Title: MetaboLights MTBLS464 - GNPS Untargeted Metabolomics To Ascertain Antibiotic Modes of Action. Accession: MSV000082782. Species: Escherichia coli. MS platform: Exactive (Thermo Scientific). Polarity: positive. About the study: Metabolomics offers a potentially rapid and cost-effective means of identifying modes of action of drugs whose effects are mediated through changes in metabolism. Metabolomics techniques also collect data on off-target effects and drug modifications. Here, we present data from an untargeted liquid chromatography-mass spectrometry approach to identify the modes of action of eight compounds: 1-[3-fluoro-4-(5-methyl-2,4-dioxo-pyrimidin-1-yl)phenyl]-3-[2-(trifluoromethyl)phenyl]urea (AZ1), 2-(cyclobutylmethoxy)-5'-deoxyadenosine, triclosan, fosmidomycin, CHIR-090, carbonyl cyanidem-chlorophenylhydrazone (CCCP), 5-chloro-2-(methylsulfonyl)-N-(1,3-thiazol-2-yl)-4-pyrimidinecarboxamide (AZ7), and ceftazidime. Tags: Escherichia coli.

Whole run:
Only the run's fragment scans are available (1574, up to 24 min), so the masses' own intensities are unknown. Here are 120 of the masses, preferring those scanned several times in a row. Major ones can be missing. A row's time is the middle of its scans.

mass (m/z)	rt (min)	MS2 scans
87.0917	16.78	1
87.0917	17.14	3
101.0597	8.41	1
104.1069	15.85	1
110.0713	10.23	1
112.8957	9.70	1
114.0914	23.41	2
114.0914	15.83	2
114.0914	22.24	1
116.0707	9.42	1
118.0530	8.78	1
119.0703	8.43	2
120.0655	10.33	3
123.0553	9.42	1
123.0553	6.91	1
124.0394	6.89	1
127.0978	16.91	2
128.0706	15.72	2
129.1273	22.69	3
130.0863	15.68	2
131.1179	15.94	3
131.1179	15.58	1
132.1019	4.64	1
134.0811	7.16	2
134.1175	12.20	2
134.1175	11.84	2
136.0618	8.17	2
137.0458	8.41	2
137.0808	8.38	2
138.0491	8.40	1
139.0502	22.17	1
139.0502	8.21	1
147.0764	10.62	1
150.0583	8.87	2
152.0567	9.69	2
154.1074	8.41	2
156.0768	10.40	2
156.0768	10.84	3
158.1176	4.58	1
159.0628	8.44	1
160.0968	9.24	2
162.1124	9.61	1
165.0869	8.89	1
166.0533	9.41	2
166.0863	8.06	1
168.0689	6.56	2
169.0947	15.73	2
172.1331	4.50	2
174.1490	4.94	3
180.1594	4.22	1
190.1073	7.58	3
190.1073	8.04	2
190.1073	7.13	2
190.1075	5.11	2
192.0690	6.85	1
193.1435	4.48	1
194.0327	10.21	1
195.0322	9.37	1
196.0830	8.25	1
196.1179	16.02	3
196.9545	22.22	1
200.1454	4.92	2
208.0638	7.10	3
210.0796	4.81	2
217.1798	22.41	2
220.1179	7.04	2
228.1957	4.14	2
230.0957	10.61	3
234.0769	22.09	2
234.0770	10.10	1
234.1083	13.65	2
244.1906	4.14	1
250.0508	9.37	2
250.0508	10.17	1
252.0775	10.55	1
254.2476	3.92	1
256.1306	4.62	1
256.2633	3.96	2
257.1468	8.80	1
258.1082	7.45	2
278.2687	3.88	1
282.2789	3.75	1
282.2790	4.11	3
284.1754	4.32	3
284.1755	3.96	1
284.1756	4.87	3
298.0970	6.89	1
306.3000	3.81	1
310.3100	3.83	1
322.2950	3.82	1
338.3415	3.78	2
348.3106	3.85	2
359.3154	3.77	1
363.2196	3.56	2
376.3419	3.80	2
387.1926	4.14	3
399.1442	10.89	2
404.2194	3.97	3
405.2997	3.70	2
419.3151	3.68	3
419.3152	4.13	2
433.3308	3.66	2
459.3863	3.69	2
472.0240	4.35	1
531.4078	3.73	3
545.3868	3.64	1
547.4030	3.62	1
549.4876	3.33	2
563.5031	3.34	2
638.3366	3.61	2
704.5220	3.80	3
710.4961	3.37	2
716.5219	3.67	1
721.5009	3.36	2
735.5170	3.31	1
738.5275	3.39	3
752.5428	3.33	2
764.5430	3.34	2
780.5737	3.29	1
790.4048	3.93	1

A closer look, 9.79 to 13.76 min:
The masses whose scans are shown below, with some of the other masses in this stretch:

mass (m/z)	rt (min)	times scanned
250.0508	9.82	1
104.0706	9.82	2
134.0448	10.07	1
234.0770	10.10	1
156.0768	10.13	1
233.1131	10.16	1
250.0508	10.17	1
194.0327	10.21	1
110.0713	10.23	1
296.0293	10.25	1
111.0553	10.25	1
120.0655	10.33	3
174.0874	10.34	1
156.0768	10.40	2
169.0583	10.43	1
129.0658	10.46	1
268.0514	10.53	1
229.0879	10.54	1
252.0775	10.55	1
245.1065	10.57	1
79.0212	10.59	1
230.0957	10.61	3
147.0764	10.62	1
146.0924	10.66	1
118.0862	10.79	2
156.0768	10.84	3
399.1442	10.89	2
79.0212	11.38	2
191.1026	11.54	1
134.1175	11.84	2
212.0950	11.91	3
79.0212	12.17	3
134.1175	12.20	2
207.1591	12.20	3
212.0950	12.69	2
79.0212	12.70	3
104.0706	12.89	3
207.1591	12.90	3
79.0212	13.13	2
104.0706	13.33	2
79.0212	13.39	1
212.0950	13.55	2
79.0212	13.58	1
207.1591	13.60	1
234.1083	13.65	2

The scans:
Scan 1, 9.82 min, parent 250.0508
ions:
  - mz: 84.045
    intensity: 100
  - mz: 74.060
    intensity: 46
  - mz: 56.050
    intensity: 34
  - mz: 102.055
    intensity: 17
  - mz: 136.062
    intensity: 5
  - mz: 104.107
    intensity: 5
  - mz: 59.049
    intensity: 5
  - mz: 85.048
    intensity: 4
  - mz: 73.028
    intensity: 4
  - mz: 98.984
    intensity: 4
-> Composition C7H17KNO4S+; not identified further. Another ion of the same compound would help confirm this.
Assigned peaks: m/z 56.050 C3H6N+ | m/z 59.049 C3H7O+ | m/z 73.028 C3H5O2+ | m/z 74.060 C3H8NO+ | m/z 84.045 C4H6NO+ | m/z 102.055 C4H8NO2+ | m/z 104.107 C5H14NO+

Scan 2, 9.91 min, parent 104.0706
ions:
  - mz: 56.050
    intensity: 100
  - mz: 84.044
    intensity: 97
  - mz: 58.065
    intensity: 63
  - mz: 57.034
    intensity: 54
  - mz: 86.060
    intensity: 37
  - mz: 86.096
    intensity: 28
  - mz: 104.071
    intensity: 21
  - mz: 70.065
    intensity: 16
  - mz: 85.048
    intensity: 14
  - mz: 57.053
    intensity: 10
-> Composition C4H10NO2+; not identified further.
Assigned peaks: m/z 56.050 C3H6N+ | m/z 57.034 C3H5O+ | m/z 58.065 C3H8N+ | m/z 86.060 C4H8NO+ | m/z 104.071 precursor

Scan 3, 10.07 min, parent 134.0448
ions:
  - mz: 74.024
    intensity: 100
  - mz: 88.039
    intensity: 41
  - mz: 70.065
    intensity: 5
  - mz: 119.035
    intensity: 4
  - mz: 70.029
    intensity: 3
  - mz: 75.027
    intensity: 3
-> C4H7NO4, seen as [M+H]+; assigned to Aspartic acid, NC(CC(=O)O)C(=O)O. Likely class: Carboxylic acids and derivatives.
Possible structures for C4H7NO4 [M+H]+ (probability): 94% Aspartic acid, NC(CC(=O)O)C(=O)O | 6% something else
Assigned peaks: m/z 74.024 C2H4NO2+ | m/z 88.039 C3H6NO2+

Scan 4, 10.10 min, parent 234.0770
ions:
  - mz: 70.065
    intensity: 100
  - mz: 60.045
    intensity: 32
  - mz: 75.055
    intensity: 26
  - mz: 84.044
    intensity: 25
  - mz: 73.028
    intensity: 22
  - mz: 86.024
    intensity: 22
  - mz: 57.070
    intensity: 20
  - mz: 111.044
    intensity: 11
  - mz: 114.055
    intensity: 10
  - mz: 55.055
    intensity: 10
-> Composition C7H17NNaO4S+; not identified further. Another ion of the same compound would help confirm this.
Assigned peaks: m/z 55.055 C4H7+ | m/z 57.070 C4H9+ | m/z 60.045 C2H6NO+ | m/z 70.065 C4H8N+ | m/z 73.028 C3H5O2+ | m/z 84.044 C4H6NO+ | m/z 86.024 C3H4NO2+ | m/z 111.044 C6H7O2+ | m/z 114.055 C5H8NO2+

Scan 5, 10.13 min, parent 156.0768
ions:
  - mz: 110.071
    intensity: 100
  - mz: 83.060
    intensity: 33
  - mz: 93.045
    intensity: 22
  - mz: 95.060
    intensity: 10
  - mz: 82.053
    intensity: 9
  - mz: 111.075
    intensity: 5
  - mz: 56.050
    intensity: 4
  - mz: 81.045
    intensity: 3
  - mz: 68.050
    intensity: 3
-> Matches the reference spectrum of histidine. Formula C6H9N3O2, ion [M+H]+, structure NC(Cc1c[nH]cn1)C(=O)O. A positional isomer or stereoisomer could give the same spectrum. (Carboxylic acids and derivatives).
Assigned peaks: m/z 56.050 C3H6N+ | m/z 68.050 C4H6N+ | m/z 81.045 C4H5N2+ | m/z 83.060 C4H7N2+ | m/z 93.045 C5H5N2+ | m/z 95.060 C5H7N2+ | m/z 110.071 C5H8N3+ histidine immonium

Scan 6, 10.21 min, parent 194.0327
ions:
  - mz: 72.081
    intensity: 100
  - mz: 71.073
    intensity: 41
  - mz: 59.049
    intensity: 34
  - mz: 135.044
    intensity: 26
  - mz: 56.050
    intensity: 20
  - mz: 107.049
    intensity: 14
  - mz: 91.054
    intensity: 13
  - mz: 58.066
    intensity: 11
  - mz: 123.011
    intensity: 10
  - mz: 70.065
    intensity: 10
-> Appears at about the same time as scan 5, and the two masses fit one molecule, C6H9N3O2, as [M+H]+ there and [M+K]+ here. That would make the ion C6H9KN3O2+.

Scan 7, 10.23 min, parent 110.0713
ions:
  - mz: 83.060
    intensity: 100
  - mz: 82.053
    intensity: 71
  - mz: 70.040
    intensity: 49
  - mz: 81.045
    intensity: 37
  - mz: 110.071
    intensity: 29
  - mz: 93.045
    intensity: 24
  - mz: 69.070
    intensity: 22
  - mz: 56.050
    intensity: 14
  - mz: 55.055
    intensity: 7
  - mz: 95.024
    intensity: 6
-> Composition C5H8N3+; not identified further.
Assigned peaks: m/z 55.055 C4H7+ | m/z 56.050 C3H6N+ | m/z 81.045 C4H5N2+ | m/z 83.060 C4H7N2+ | m/z 93.045 C5H5N2+ | m/z 110.071 precursor

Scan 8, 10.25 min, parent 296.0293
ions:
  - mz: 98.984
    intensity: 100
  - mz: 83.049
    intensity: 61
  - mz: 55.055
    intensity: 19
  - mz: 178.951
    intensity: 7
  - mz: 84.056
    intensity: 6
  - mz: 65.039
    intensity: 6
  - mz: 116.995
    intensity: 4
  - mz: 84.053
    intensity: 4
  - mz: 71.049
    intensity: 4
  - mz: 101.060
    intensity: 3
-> Low-mass fragments fit 84.056 C3H6N3+, 83.049 C5H7O+, 65.039 C5H5+, 55.055 C4H7+. Candidate ion formulas, none certain: C7H16KNO7P+, score 0.50; C5H16NO9P2+, score 0.49.

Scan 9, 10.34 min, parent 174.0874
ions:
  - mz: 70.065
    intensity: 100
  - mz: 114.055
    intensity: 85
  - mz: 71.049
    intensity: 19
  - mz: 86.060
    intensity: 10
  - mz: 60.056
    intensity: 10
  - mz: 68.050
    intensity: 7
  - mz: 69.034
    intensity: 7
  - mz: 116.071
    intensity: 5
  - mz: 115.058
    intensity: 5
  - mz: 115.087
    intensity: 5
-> Tentatively 2-oxoarginine, N=C(N)NCCCC(=O)C(=O)O (C6H11N3O3, [M+H]+). Likely class: Carboxylic acids and derivatives.
Possible structures for C6H11N3O3 [M+H]+ (probability): 69% 2-oxoarginine, N=C(N)NCCCC(=O)C(=O)O | 31% something else
Assigned peaks: m/z 68.050 C4H6N+ | m/z 69.034 C4H5O+ | m/z 70.065 C4H8N+ | m/z 71.049 C4H7O+ | m/z 86.060 C4H8NO+ | m/z 114.055 C5H8NO2+ | m/z 115.087 C5H11N2O+ | m/z 116.071 C5H10NO2+

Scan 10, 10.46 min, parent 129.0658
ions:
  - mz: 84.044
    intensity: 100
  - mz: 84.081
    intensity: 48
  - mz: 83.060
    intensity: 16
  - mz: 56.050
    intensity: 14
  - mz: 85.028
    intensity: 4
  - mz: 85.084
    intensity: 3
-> Likely Glutamine, NC(=O)CCC(N)C(=O)O (C5H10N2O3, [M+H-H2O]+). Likely class: Carboxylic acids and derivatives.
Possible structures for C5H10N2O3 [M+H-H2O]+ (probability): 88% Glutamine, NC(=O)CCC(N)C(=O)O | 12% something else
Assigned peaks: m/z 56.050 C3H6N+ | m/z 83.060 C4H7N2+ | m/z 84.044 C4H6NO+ | m/z 85.028 C4H5O2+

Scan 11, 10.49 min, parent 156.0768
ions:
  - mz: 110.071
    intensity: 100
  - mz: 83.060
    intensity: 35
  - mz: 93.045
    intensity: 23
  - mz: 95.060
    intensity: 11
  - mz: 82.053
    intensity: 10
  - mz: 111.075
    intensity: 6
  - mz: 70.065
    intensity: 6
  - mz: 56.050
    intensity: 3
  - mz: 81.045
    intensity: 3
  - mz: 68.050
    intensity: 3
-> Putatively histidine (C6H9N3O2, [M+H]+): NC(Cc1c[nH]cn1)C(=O)O. Belongs to Organic acids and derivatives > Carboxylic acids and derivatives.
Assigned peaks: m/z 56.050 C3H6N+ | m/z 68.050 C4H6N+ | m/z 81.045 C4H5N2+ | m/z 83.060 C4H7N2+ | m/z 93.045 C5H5N2+ | m/z 95.060 C5H7N2+ | m/z 110.071 C5H8N3+ histidine immonium

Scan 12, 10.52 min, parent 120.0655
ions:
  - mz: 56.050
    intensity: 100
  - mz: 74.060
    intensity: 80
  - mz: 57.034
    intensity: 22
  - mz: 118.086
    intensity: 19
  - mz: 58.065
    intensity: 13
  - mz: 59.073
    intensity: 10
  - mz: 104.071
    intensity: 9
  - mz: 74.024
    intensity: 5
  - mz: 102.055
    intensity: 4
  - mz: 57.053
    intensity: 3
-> C4H10NO3+; most likely C4H9NO3 as [M+H]+. No structure assigned. Likely class: Carboxylic acids and derivatives.
Possible structures for C4H9NO3 [M+H]+ (probability): 12% threonine, CC(O)C(N)C(=O)O | 88% something else
Assigned peaks: m/z 56.050 C3H6N+ | m/z 57.034 C3H5O+ | m/z 58.065 C3H8N+ | m/z 74.024 C2H4NO2+ | m/z 74.060 C3H8NO+ | m/z 102.055 C4H8NO2+

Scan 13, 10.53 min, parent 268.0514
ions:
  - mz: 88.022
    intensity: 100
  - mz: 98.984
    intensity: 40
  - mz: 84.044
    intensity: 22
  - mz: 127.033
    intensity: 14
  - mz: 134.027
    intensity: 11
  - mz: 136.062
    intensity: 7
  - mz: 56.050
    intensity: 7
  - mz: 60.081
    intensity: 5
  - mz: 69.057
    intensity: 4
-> Tentatively Ergothioneine, C[N+](C)(C)C(Cc1cnc([S-])[nH]1)C(=O)O (C9H15N3O2S, [M+K]+). Another ion of the same compound would help confirm this.
Assigned peaks: m/z 56.050 C3H6N+ | m/z 60.081 C3H10N+ | m/z 84.044 C4H6NO+ | m/z 88.022 C3H6NS+ | m/z 98.984 C2H4KO2+ | m/z 127.033 C5H7N2S+ | m/z 134.027 C4H8NO2S+

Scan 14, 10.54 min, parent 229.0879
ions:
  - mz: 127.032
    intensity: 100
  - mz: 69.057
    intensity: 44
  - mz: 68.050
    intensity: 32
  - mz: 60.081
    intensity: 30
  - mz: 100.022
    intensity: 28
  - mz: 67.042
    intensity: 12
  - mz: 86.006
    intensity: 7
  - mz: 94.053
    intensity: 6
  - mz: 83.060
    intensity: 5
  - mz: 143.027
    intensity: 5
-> Unassigned.

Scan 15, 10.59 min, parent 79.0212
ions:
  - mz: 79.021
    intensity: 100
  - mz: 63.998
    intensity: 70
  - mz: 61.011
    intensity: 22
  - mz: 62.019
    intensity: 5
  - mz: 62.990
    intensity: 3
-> C2H6OS, seen as [M+H]+; assigned to Dimethyl sulfoxide, C[S+](C)[O-].
Possible structures for C2H6OS [M+H]+ (probability): 91% Dimethyl sulfoxide, C[S+](C)[O-] | 9% something else
Assigned peaks: m/z 61.011 C2H5S+ | m/z 79.021 precursor

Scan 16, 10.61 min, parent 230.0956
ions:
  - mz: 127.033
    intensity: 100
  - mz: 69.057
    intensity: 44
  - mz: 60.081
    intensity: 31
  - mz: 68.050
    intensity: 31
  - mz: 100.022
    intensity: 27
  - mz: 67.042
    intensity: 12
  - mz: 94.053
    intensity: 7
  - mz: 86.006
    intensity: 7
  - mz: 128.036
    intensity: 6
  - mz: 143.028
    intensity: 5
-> Appears at about the same time as scan 13, and together they fit one molecule, C9H15N3O2S, as [M+K]+ there and [M+H]+ here. Putatively Ergothioneine (C9H15N3O2S, [M+H]+): C[N+](C)(C)C(Cc1c[nH]c(=S)[nH]1)C(=O)[O-]. (Carboxylic acids and derivatives).
Assigned peaks: m/z 60.081 C3H10N+ protonated trimethylamine | m/z 68.050 C4H6N+ | m/z 86.006 C3H4NS+ | m/z 100.022 C4H6NS+ | m/z 127.033 C5H7N2S+ | m/z 143.028 C5H7N2OS+

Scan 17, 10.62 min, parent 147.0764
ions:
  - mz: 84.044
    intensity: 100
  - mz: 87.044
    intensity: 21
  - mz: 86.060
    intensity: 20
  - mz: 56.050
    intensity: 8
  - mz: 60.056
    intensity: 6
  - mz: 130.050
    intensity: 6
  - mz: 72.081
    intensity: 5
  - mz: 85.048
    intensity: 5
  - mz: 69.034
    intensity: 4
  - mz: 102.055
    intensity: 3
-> Composition C5H11N2O3+; not identified further. Likely class: Carboxylic acids and derivatives. A better scan would help confirm this.
Assigned peaks: m/z 56.050 C3H6N+ | m/z 72.081 C4H10N+ | m/z 84.044 C4H6NO+ | m/z 86.060 C4H8NO+ | m/z 87.044 C4H7O2+ | m/z 130.050 C5H8NO3+

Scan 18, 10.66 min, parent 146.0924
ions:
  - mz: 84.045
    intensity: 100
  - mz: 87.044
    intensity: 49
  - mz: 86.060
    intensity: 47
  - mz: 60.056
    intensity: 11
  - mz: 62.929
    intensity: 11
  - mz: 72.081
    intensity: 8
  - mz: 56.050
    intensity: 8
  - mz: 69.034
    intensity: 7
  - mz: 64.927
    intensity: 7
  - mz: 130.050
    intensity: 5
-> C5H12N3O2+; most likely C5H11N3O2 as [M+H]+. No structure assigned. This spectrum alone may not be enough to confirm it.
Possible structures for C5H11N3O2 [M+H]+ (probability): 28% 4-guanidinobutanoic acid, NC(N)=NCCCC(=O)O | 72% something else
Assigned peaks: m/z 56.050 C3H6N+ | m/z 69.034 C4H5O+ | m/z 72.081 C4H10N+ | m/z 84.045 C4H6NO+ | m/z 86.060 C4H8NO+ | m/z 87.044 C4H7O2+

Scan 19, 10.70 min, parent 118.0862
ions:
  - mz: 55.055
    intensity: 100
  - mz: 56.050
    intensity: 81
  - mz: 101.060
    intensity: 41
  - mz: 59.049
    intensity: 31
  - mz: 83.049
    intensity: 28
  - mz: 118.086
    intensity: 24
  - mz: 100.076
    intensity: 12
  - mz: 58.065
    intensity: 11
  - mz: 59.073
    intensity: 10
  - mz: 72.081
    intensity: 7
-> C5H11NO2, [M+H]+: 5-aminopentanoate or an isomer (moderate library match). NCCCCC(=O)O Ambiguous: 3-Amino-2,2-dimethylpropanoic acid (CC(C)(CN)C(=O)O) fits too. (Organic acids and derivatives > Carboxylic acids and derivatives).
Assigned peaks: m/z 55.055 C4H7+ | m/z 56.050 C3H6N+ | m/z 59.049 C3H7O+ | m/z 72.081 C4H10N+ | m/z 83.049 C5H7O+ | m/z 100.076 C5H10NO+ | m/z 101.060 C5H9O2+ | m/z 118.086 precursor

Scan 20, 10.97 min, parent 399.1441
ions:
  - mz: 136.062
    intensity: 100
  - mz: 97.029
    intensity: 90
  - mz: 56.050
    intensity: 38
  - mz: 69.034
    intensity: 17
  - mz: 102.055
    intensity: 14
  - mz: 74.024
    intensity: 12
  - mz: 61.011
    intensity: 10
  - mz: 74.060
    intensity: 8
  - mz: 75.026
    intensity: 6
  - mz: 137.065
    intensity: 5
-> [M]+, C15H23N6O5S, C[S+](CCC(N)C(=O)O)CC1OC(n2cnc3c(N)ncnc32)C(O)C1O, S-adenosyl-L-methionine [level 2]. Belongs to Nucleosides, nucleotides, and analogues > 5-deoxyribonucleosides.
Assigned peaks: m/z 56.050 C3H6N+ | m/z 61.011 C2H5S+ | m/z 69.034 C4H5O+ | m/z 74.024 C2H4NO2+ | m/z 74.060 C3H8NO+ | m/z 75.026 C3H7S+ | m/z 97.029 C5H5O2+ | m/z 102.055 C4H8NO2+ | m/z 136.062 C5H6N5+ protonated adenine

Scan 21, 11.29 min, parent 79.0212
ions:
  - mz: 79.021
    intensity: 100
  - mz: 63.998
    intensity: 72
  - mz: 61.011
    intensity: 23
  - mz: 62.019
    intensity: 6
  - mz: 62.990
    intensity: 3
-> [M+H]+ of C2H6OS; probably Dimethyl sulfoxide, C[S+](C)[O-] or a near isomer.
Possible structures for C2H6OS [M+H]+ (probability): 39% Dimethyl sulfoxide, C[S+](C)[O-] | 61% something else
Assigned peaks: m/z 61.011 C2H5S+ | m/z 79.021 precursor

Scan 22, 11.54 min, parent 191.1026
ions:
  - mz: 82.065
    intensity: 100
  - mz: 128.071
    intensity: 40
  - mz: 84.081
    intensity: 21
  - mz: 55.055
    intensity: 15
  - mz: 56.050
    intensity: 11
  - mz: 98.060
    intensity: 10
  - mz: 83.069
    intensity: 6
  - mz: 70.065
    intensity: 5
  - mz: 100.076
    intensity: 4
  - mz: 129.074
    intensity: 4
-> 2,6-diaminopimelic acid, C7H14N2O4, [M+H]+, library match (level 2). SMILES NC(CCCC(N)C(=O)O)C(=O)O No standard was run, so an isomer is possible. Class: Organic acids and derivatives > Carboxylic acids and derivatives.
Assigned peaks: m/z 55.055 C4H7+ | m/z 56.050 C3H6N+ | m/z 82.065 C5H8N+ | m/z 84.081 C5H10N+ | m/z 100.076 C5H10NO+ | m/z 128.071 C6H10NO2+

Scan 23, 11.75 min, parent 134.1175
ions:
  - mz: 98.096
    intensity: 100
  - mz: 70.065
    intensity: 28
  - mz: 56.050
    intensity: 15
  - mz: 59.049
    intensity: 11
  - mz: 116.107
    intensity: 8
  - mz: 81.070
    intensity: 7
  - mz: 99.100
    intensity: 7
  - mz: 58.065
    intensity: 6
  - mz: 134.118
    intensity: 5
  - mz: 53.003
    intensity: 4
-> Tentative: Diisopropanolamine (C6H15NO2, [M+H]+), OC(C)CNCC(C)O, or a close isomer.
Assigned peaks: m/z 56.050 C3H6N+ | m/z 58.065 C3H8N+ | m/z 59.049 C3H7O+ | m/z 70.065 C4H8N+ | m/z 81.070 C6H9+ | m/z 98.096 C6H12N+ | m/z 116.107 C6H14NO+ | m/z 134.118 precursor

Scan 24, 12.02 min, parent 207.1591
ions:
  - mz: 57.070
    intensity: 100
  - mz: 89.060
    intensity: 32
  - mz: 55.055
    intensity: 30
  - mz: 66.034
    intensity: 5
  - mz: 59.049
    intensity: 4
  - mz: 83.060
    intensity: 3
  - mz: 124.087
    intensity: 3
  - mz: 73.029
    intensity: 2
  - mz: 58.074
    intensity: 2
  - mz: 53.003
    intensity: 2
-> Tentatively Triethylene glycol monobutyl ether, CCCCOCCOCCOCCO (C10H22O4, [M+H]+). Likely class: Organooxygen compounds.
Possible structures for C10H22O4 [M+H]+ (probability): 57% Triethylene glycol monobutyl ether, CCCCOCCOCCOCCO | 43% something else
Assigned peaks: m/z 55.055 C4H7+ | m/z 57.070 C4H9+ | m/z 89.060 C4H9O2+

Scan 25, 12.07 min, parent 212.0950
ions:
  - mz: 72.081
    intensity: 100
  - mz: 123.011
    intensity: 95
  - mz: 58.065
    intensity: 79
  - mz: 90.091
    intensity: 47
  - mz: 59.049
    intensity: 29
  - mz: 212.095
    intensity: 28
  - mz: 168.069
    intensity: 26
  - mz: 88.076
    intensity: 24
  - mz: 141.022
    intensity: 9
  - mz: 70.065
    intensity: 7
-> Composition C7H18NO4S+; not identified further. Likely class: Organic sulfonic acids and derivatives.
Assigned peaks: m/z 58.065 C3H8N+ | m/z 59.049 C3H7O+ | m/z 70.065 C4H8N+ | m/z 72.081 C4H10N+ | m/z 88.076 C4H10NO+ | m/z 90.091 C4H12NO+ | m/z 123.011 C3H7O3S+ | m/z 141.022 C3H9O4S+ | m/z 168.069 C5H14NO3S+ | m/z 212.095 precursor

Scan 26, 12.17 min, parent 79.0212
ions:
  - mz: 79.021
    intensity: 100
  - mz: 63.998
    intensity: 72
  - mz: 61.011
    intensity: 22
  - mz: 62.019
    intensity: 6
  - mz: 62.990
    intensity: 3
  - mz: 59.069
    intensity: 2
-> [M+H]+ of C2H6OS; probably Dimethyl sulfoxide, C[S+](C)[O-] or a near isomer.
Possible structures for C2H6OS [M+H]+ (probability): 39% Dimethyl sulfoxide, C[S+](C)[O-] | 61% something else
Assigned peaks: m/z 61.011 C2H5S+ | m/z 79.021 precursor

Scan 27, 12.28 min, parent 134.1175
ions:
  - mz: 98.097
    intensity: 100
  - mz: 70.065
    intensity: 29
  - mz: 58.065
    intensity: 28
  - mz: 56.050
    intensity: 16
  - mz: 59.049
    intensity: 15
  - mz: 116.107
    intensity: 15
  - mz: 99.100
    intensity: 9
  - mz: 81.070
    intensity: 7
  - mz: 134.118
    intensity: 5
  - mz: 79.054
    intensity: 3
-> C6H15NO2, [M+H]+: Diisopropanolamine or an isomer (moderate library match). C(NCC(C)O)C(C)O.
Assigned peaks: m/z 56.050 C3H6N+ | m/z 58.065 C3H8N+ | m/z 59.049 C3H7O+ | m/z 70.065 C4H8N+ | m/z 81.070 C6H9+ | m/z 98.097 C6H12N+ | m/z 116.107 C6H14NO+ | m/z 134.118 precursor

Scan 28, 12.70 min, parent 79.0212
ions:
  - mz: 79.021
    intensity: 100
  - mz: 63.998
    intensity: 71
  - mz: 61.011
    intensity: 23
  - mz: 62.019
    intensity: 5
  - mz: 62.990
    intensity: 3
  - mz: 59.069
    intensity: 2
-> [M+H]+ of C2H6OS; probably Dimethyl sulfoxide, C[S+](C)[O-] or a near isomer.
Possible structures for C2H6OS [M+H]+ (probability): 45% Dimethyl sulfoxide, C[S+](C)[O-] | 55% something else
Assigned peaks: m/z 61.011 C2H5S+ | m/z 79.021 precursor

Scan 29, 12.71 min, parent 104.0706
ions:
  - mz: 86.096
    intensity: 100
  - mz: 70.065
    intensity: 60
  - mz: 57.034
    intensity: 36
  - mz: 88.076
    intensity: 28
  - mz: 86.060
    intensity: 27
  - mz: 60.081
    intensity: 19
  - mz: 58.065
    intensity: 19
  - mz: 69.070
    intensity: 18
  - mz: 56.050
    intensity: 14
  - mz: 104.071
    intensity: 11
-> C4H10NO2+; most likely C4H9NO2 as [M+H]+. No structure assigned.

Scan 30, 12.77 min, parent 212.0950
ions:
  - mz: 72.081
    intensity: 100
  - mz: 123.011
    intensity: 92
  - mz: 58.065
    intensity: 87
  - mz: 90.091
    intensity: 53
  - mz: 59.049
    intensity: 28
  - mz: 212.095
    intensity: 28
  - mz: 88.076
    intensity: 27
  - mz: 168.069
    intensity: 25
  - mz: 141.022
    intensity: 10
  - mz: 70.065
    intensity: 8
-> Composition C7H18NO4S+; not identified further. Likely class: Organic sulfonic acids and derivatives.
Assigned peaks: m/z 58.065 C3H8N+ | m/z 59.049 C3H7O+ | m/z 70.065 C4H8N+ | m/z 72.081 C4H10N+ | m/z 88.076 C4H10NO+ | m/z 90.091 C4H12NO+ | m/z 123.011 C3H7O3S+ | m/z 141.022 C3H9O4S+ | m/z 168.069 C5H14NO3S+ | m/z 212.095 precursor

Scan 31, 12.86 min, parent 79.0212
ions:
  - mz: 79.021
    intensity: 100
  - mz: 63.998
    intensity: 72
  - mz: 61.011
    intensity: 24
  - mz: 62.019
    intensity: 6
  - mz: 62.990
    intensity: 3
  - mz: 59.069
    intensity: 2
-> [M+H]+ of C2H6OS; probably Dimethyl sulfoxide, C[S+](C)[O-] or a near isomer.
Possible structures for C2H6OS [M+H]+ (probability): 39% Dimethyl sulfoxide, C[S+](C)[O-] | 61% something else
Assigned peaks: m/z 61.011 C2H5S+ | m/z 79.021 precursor

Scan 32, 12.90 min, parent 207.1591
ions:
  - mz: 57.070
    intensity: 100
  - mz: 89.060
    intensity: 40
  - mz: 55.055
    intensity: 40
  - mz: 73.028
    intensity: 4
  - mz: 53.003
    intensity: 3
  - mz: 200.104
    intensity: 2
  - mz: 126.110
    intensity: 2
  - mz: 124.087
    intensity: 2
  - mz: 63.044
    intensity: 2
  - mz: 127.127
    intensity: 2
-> Tentatively Triethylene glycol monobutyl ether, CCCCOCCOCCOCCO (C10H22O4, [M+H]+). Likely class: Organooxygen compounds.
Possible structures for C10H22O4 [M+H]+ (probability): 58% Triethylene glycol monobutyl ether, CCCCOCCOCCOCCO | 42% something else
Assigned peaks: m/z 55.055 C4H7+ | m/z 57.070 C4H9+ | m/z 89.060 C4H9O2+

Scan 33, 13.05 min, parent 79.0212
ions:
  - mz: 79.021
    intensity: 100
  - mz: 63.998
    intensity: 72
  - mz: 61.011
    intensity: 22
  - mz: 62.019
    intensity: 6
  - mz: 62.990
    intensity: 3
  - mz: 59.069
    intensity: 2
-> [M+H]+ of C2H6OS; probably Dimethyl sulfoxide, C[S+](C)[O-] or a near isomer.
Possible structures for C2H6OS [M+H]+ (probability): 45% Dimethyl sulfoxide, C[S+](C)[O-] | 55% something else
Assigned peaks: m/z 61.011 C2H5S+ | m/z 62.990 CH3OS+ | m/z 79.021 precursor

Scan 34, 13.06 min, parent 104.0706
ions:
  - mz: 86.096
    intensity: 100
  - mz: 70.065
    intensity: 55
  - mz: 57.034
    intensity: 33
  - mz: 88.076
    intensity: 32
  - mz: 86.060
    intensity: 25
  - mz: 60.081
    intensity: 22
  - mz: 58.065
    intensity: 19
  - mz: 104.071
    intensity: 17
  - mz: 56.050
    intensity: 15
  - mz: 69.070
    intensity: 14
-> C4H10NO2+; most likely C4H9NO2 as [M+H]+. No structure assigned.

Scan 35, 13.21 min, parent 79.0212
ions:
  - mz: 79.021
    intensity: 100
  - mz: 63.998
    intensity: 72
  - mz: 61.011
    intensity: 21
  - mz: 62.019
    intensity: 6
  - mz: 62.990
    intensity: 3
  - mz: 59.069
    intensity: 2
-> [M+H]+ of C2H6OS; probably Dimethyl sulfoxide, C[S+](C)[O-] or a near isomer.
Possible structures for C2H6OS [M+H]+ (probability): 39% Dimethyl sulfoxide, C[S+](C)[O-] | 61% something else
Assigned peaks: m/z 61.011 C2H5S+ | m/z 62.990 CH3OS+ | m/z 79.021 precursor

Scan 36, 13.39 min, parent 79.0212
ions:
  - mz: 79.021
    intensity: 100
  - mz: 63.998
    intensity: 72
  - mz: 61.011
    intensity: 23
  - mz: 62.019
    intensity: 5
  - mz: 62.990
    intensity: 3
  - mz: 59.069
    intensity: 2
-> C2H6OS, seen as [M+H]+; assigned to Dimethyl sulfoxide, C[S+](C)[O-].
Possible structures for C2H6OS [M+H]+ (probability): 91% Dimethyl sulfoxide, C[S+](C)[O-] | 9% something else
Assigned peaks: m/z 61.011 C2H5S+ | m/z 79.021 precursor

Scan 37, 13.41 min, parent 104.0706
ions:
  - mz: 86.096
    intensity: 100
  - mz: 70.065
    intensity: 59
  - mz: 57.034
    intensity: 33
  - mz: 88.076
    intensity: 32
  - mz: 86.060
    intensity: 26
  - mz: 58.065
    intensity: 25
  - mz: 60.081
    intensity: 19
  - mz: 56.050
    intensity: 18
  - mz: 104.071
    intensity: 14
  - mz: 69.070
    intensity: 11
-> C4H10NO2+; most likely C4H9NO2 as [M+H]+. No structure assigned.

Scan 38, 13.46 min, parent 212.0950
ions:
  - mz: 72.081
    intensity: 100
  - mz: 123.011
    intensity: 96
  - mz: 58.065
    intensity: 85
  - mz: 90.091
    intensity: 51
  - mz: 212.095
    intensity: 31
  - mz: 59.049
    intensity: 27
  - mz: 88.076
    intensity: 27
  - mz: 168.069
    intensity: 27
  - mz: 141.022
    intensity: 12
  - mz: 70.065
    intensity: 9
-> Composition C7H18NO4S+; not identified further. Likely class: Organic sulfonic acids and derivatives.
Assigned peaks: m/z 58.065 C3H8N+ | m/z 59.049 C3H7O+ | m/z 70.065 C4H8N+ | m/z 72.081 C4H10N+ | m/z 88.076 C4H10NO+ | m/z 90.091 C4H12NO+ | m/z 123.011 C3H7O3S+ | m/z 141.022 C3H9O4S+ | m/z 168.069 C5H14NO3S+ | m/z 212.095 precursor

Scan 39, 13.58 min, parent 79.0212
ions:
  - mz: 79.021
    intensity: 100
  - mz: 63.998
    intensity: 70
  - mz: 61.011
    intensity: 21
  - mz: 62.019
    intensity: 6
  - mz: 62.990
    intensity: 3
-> [M+H]+ of C2H6OS; probably Dimethyl sulfoxide, C[S+](C)[O-] or a near isomer.
Possible structures for C2H6OS [M+H]+ (probability): 45% Dimethyl sulfoxide, C[S+](C)[O-] | 55% something else
Assigned peaks: m/z 61.011 C2H5S+ | m/z 79.021 precursor

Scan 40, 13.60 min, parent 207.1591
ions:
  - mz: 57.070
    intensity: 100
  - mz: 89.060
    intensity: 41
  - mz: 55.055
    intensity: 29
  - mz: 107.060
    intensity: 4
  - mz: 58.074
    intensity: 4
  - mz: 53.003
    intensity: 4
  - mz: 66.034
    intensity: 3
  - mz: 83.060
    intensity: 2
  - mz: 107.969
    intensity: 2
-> Tentatively Triethylene glycol monobutyl ether, CCCCOCCOCCOCCO (C10H22O4, [M+H]+). Likely class: Organooxygen compounds.
Possible structures for C10H22O4 [M+H]+ (probability): 58% Triethylene glycol monobutyl ether, CCCCOCCOCCOCCO | 42% something else
Assigned peaks: m/z 55.055 C4H7+ | m/z 57.070 C4H9+ | m/z 89.060 C4H9O2+

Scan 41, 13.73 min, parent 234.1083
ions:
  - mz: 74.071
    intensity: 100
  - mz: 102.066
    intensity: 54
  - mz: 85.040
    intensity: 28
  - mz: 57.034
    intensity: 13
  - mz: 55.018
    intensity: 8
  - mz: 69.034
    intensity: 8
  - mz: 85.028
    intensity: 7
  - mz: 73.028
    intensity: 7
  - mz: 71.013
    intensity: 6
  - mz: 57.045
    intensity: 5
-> C8H16N3O5+; most likely C8H15N3O5 as [M+H]+. No structure assigned. Likely class: Organooxygen compounds.
Assigned peaks: m/z 55.018 C3H3O+ | m/z 57.034 C3H5O+ | m/z 57.045 C2H5N2+ | m/z 69.034 C4H5O+ | m/z 71.013 C3H3O2+ | m/z 73.028 C3H5O2+ | m/z 85.028 C4H5O2+ | m/z 85.040 C3H5N2O+ | m/z 102.066 C3H8N3O+

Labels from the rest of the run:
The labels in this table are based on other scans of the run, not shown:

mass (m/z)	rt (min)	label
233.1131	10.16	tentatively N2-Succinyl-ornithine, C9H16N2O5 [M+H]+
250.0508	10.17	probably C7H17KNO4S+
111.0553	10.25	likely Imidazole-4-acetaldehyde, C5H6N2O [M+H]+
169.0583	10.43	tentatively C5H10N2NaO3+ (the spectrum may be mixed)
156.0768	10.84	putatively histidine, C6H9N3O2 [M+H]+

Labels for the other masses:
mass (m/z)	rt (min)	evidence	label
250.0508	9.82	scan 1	probably C7H17KNO4S+
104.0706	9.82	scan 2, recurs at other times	C4H10NO2+ (perhaps background, or a peak's tail)
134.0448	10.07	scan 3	Aspartic acid, C4H7NO4 [M+H]+
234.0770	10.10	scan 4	probably C7H17NNaO4S+
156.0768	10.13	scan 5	putatively histidine, C6H9N3O2 [M+H]+
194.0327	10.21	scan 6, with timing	probably [M+K]+ of the molecule that gives 156.0768 (putatively histidine)
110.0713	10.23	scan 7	C5H8N3+
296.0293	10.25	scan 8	unknown
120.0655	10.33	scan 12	probably C4H9NO3 [M+H]+
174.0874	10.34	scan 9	tentatively 2-oxoarginine, C6H11N3O3 [M+H]+
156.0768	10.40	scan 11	putatively histidine, C6H9N3O2 [M+H]+
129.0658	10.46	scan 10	likely Glutamine, C5H10N2O3 [M+H-H2O]+
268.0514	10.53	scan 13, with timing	probably [M+K]+ of the molecule that gives 230.0957 (putatively Ergothioneine)
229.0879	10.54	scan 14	unknown
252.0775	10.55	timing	probably [M+Na]+ of the molecule that gives 230.0957 (putatively Ergothioneine)
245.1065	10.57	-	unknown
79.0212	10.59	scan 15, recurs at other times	Dimethyl sulfoxide, C2H6OS [M+H]+, usually a lab contaminant (perhaps background, or a peak's tail)
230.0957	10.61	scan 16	putatively Ergothioneine, C9H15N3O2S [M+H]+
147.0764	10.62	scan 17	probably C5H11N2O3+
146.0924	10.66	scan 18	probably C5H11N3O2 [M+H]+
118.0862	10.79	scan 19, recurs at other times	tentatively 5-aminopentanoate or an isomer, C5H11NO2 [M+H]+ (perhaps background, or a peak's tail)
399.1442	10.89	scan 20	putatively S-adenosyl-L-methionine, C15H23N6O5S [M]+
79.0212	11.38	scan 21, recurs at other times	likely Dimethyl sulfoxide or an isomer, C2H6OS [M+H]+, usually a lab contaminant (perhaps background, or a peak's tail)
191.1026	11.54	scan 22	putatively 2,6-diaminopimelic acid, C7H14N2O4 [M+H]+
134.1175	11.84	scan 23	tentatively Diisopropanolamine or an isomer, C6H15NO2 [M+H]+, usually a lab contaminant
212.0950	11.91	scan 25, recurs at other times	C7H18NO4S+ (perhaps background, or a peak's tail)
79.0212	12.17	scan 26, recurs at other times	likely Dimethyl sulfoxide or an isomer, C2H6OS [M+H]+, usually a lab contaminant (perhaps background, or a peak's tail)
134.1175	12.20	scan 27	tentatively Diisopropanolamine or an isomer, C6H15NO2 [M+H]+, usually a lab contaminant
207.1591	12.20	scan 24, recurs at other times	tentatively Triethylene glycol monobutyl ether, C10H22O4 [M+H]+, usually a lab contaminant (perhaps background, or a peak's tail)
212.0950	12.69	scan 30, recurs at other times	C7H18NO4S+ (perhaps background, or a peak's tail)
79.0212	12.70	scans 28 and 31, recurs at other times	likely Dimethyl sulfoxide or an isomer, C2H6OS [M+H]+, usually a lab contaminant (perhaps background, or a peak's tail)
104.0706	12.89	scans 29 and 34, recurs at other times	probably C4H9NO2 [M+H]+ (perhaps background, or a peak's tail)
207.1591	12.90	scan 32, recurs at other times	tentatively Triethylene glycol monobutyl ether, C10H22O4 [M+H]+, usually a lab contaminant (perhaps background, or a peak's tail)
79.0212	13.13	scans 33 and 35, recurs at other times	likely Dimethyl sulfoxide or an isomer, C2H6OS [M+H]+, usually a lab contaminant (perhaps background, or a peak's tail)
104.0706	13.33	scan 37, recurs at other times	probably C4H9NO2 [M+H]+ (perhaps background, or a peak's tail)
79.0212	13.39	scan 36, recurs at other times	Dimethyl sulfoxide, C2H6OS [M+H]+, usually a lab contaminant (perhaps background, or a peak's tail)
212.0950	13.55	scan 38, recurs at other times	C7H18NO4S+ (perhaps background, or a peak's tail)
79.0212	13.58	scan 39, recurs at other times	likely Dimethyl sulfoxide or an isomer, C2H6OS [M+H]+, usually a lab contaminant (perhaps background, or a peak's tail)
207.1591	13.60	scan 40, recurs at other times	tentatively Triethylene glycol monobutyl ether, C10H22O4 [M+H]+, usually a lab contaminant (perhaps background, or a peak's tail)
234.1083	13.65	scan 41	probably C8H15N3O5 [M+H]+

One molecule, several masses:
- At 10.13 min, 2 masses probably come from one molecule, putatively histidine (C6H9N3O2): 156.0768 [M+H]+ and 194.0327 [M+K]+.
- At 10.61 min, 3 masses probably come from one molecule, putatively Ergothioneine (C9H15N3O2S): 230.0957 [M+H]+, 252.0775 [M+Na]+ and 268.0514 [M+K]+.